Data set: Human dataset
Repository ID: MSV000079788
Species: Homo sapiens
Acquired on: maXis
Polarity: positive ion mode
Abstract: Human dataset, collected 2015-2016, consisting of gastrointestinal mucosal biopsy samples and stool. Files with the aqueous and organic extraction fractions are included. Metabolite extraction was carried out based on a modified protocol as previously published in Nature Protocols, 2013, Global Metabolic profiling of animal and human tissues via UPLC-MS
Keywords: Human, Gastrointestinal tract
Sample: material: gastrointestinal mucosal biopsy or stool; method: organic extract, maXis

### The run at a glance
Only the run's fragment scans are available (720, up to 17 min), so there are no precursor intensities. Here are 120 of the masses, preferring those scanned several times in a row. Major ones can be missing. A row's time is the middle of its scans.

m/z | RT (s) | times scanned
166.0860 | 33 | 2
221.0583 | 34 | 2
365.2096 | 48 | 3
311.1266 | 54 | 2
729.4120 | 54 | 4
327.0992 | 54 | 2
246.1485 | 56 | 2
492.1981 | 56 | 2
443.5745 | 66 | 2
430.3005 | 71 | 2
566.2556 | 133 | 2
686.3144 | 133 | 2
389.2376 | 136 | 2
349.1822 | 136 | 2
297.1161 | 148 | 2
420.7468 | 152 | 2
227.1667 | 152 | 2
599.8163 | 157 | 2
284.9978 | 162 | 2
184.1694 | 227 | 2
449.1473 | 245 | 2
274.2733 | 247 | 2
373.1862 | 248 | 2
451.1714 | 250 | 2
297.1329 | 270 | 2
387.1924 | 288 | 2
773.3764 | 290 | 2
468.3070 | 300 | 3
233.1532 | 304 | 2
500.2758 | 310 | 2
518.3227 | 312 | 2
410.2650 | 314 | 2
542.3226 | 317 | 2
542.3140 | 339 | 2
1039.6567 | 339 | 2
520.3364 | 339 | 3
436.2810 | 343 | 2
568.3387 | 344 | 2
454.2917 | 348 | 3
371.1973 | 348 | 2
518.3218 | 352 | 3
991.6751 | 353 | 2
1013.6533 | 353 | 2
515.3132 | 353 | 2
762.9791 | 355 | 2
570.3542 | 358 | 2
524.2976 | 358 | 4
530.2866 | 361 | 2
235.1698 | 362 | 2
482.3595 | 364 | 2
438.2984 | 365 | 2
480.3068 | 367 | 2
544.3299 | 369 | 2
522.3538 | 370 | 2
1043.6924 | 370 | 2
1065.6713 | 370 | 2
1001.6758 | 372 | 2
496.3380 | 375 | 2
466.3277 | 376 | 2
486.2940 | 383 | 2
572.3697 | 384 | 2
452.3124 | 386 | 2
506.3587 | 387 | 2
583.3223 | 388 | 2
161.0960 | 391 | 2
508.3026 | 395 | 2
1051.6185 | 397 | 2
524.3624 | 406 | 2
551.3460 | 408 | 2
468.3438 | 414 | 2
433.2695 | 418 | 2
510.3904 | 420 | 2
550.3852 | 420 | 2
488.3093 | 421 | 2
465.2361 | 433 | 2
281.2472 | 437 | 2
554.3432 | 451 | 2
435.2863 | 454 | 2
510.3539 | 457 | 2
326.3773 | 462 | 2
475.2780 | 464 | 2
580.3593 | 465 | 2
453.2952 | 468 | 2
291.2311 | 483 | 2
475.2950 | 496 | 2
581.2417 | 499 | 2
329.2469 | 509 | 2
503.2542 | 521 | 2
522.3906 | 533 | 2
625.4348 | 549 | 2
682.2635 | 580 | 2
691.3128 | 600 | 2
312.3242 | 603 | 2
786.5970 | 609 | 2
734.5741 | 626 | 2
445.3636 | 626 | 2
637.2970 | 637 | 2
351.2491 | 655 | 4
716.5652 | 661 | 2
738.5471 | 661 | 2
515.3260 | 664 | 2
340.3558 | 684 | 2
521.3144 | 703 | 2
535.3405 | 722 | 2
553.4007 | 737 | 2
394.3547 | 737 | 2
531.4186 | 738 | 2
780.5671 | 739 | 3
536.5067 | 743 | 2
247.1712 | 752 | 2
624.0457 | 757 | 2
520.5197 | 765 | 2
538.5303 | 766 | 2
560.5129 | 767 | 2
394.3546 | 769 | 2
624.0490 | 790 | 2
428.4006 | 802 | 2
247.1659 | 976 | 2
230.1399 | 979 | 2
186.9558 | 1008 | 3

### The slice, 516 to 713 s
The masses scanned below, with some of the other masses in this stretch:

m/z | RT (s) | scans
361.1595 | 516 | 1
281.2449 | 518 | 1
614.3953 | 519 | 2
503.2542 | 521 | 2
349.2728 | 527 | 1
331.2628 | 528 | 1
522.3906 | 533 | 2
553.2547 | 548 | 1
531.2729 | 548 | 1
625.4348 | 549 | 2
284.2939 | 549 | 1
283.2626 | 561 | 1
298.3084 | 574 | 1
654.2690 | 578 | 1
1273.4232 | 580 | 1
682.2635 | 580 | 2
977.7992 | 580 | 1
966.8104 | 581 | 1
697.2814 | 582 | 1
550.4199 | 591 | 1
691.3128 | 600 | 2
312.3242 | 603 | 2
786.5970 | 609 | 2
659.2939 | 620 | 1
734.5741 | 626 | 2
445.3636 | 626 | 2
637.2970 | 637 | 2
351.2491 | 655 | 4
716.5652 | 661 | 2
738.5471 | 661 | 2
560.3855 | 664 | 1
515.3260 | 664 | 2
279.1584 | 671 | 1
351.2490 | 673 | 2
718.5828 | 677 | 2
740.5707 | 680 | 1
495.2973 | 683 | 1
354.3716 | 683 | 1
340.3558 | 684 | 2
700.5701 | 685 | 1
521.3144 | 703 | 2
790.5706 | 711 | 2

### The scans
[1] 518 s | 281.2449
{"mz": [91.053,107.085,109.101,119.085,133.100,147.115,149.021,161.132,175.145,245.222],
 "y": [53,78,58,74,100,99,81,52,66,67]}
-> Ion formula probably C18H33O2+. A better scan would help confirm this.

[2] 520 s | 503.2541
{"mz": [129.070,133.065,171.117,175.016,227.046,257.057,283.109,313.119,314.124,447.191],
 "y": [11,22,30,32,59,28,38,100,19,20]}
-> Ion formula probably C28H40O6P+.
Peak assignments:
129.070: C10H9+
133.065: C9H9O+
171.117: C13H15+
175.016: C6H8O4P+
227.046: C10H12O4P+
257.057: C11H14O5P+
283.109: C14H20O4P+
313.119: C15H22O5P+ (loss of C13H18O)
447.191: C24H32O6P+ (loss of C4H8)

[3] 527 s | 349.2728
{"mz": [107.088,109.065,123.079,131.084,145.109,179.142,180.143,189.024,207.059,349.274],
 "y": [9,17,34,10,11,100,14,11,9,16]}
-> The ion is C22H37O3+.
Peak assignments:
109.065: C7H9O+
179.142: C12H19O+ (loss of C10H18O2)
349.274: C22H37O3+ precursor
Structure candidates for C22H36O3 [M+H]+, most likely first:
12,15-Epoxy-13,14-dimethyleicosa-10,12,14-trienoic acid, CCCCCc1oc(C=CCCCCCCCCC(=O)O)c(C)c1C 0.20
CCCC=Cc1oc(CCCCCCCCCCC(=O)O)c(C)c1C 0.09
other 0.71

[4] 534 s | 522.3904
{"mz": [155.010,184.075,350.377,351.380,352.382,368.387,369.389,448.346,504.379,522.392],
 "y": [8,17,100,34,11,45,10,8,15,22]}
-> Probably LPE O-22:1, C27H56NO6P, as [M+H]+.
Peak assignments:
155.010: C3H8O5P+
350.377: C24H48N+ (loss of C3H9O6P)
368.387: C24H50NO+ (loss of C3H7O5P)
504.379: C27H55NO5P+ (loss of H2O)
522.392: C27H57NO6P+ precursor

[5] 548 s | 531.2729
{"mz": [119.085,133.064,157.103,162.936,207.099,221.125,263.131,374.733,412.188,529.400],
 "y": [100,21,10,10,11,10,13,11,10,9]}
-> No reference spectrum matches. Formula: undetermined. By mass alone: 119.085 C9H11+.

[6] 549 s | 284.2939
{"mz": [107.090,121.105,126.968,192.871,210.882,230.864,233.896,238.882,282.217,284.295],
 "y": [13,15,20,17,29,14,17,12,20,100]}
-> Ion formula probably C18H38NO+. Much of the strong signal is not assigned to this ion.

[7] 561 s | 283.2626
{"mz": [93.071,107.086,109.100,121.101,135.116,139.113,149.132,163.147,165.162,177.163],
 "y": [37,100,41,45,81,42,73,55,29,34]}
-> The ion is C18H35O2+. A better scan would help confirm this.

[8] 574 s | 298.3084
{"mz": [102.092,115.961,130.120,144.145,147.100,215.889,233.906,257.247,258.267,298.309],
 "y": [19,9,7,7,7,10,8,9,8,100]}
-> Ion formula probably C19H40NO+. A better scan would help confirm this.

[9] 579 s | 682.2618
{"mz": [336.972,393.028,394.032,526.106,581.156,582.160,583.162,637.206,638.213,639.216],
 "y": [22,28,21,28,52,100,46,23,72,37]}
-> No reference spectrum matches. Formula: undetermined. Neutral losses: C2H7N to 637.206.

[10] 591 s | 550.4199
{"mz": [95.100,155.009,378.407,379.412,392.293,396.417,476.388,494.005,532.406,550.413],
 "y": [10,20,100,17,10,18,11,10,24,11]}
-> A weak lead: LPE O-24:1, C29H60NO6P, [M+H]+. A better scan would help confirm this.
Peak assignments:
378.407: C26H52N+ (loss of C3H9O6P)
392.293: C20H43NO4P+ (loss of C9H18O2)
476.388: C26H55NO4P+ (loss of C3H6O2)

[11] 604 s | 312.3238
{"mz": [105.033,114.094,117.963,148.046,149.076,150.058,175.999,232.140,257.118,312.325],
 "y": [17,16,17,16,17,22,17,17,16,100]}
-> Ion formula probably C20H42NO+. A better scan would help confirm this. Much of the strong signal is not assigned to this ion.

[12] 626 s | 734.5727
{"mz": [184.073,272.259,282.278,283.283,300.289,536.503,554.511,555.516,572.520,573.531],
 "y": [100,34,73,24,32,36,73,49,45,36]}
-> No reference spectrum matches. Formula: undetermined. Neutral losses: C6H10O5 to 572.520, C6H12O6 to 554.511.

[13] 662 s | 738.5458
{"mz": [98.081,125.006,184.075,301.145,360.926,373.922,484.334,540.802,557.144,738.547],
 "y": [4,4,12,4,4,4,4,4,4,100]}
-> Ion formula probably C42H77NO7P+. A better scan would help confirm this.

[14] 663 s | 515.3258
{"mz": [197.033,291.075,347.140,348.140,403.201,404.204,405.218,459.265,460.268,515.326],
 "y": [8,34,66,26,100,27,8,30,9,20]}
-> Ion formula probably C31H48O4P+. A better scan would help confirm this.
Peak assignments:
347.140: C19H24O4P+ (loss of C12H24)
403.201: C23H32O4P+ (loss of C8H16)
405.218: C23H34O4P+ (loss of C8H14)
459.265: C27H40O4P+ (loss of C4H8)
515.326: C31H48O4P+ precursor

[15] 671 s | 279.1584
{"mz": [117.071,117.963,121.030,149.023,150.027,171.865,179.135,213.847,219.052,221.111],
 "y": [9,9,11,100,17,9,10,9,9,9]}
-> Ion C16H23O4+, likely [M+H]+ of C16H22O4; structure open. Class: Benzene and substituted derivatives.
Peak assignments:
149.023: C8H5O3+ (loss of C8H18O)
Structure candidates for C16H22O4 [M+H]+, most likely first:
Dibutyl phthalate, CCCCOC(=O)c1ccccc1C(=O)OCCCC 0.38
Diisobutyl phthalate, CC(C)COC(=O)c1ccccc1C(=O)OCC(C)C 0.06
other 0.56

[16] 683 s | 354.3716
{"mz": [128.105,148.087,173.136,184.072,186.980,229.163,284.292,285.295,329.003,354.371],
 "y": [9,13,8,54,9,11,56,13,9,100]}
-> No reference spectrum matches. Formula: undetermined. By mass alone: 148.087 C8H10N3+.

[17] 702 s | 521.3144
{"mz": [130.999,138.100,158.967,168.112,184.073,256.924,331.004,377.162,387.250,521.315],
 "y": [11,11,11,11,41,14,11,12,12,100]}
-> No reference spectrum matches. Formula: undetermined. By mass alone: 168.112 C8H14N3O+.

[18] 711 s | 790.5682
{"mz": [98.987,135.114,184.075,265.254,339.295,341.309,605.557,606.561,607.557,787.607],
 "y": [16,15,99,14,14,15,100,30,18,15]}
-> Ion formula probably C46H81NO7P+. A better scan would help confirm this.

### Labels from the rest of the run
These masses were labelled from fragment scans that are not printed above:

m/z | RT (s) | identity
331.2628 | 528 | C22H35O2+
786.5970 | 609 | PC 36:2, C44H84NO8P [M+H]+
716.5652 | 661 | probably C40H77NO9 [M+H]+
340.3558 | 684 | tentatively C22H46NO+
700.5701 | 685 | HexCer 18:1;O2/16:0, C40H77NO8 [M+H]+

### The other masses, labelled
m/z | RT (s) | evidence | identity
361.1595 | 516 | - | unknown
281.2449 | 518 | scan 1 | tentatively C18H33O2+
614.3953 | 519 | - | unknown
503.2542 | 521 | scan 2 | tentatively C28H40O6P+
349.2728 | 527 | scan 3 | C22H37O3+
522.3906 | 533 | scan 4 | likely LPE O-22:1, C27H56NO6P [M+H]+
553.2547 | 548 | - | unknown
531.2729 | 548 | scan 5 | unknown
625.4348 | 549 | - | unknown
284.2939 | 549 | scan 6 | tentatively C18H38NO+ (the spectrum may be mixed)
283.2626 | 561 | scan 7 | probably C18H35O2+
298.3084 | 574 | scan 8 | tentatively C19H40NO+
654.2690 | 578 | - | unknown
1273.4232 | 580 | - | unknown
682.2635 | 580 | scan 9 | unknown
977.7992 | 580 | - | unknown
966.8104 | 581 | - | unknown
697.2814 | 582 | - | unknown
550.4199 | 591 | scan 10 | tentatively LPE O-24:1, C29H60NO6P [M+H]+
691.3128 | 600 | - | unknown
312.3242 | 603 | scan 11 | tentatively C20H42NO+ (the spectrum may be mixed)
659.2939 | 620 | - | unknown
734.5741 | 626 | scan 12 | unknown
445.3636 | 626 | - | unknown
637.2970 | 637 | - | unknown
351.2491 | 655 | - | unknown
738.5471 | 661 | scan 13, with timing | tentatively C42H77NO7P+, though it may just be [M+Na]+ of the molecule that gives 716.5652 (C40H77NO9)
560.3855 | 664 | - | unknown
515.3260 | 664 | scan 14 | tentatively C31H48O4P+
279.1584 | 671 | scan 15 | probably C16H22O4 [M+H]+
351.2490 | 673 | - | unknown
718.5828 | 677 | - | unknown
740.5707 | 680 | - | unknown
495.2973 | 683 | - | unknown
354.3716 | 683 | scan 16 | unknown
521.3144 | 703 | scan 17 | unknown
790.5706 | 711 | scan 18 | tentatively C46H81NO7P+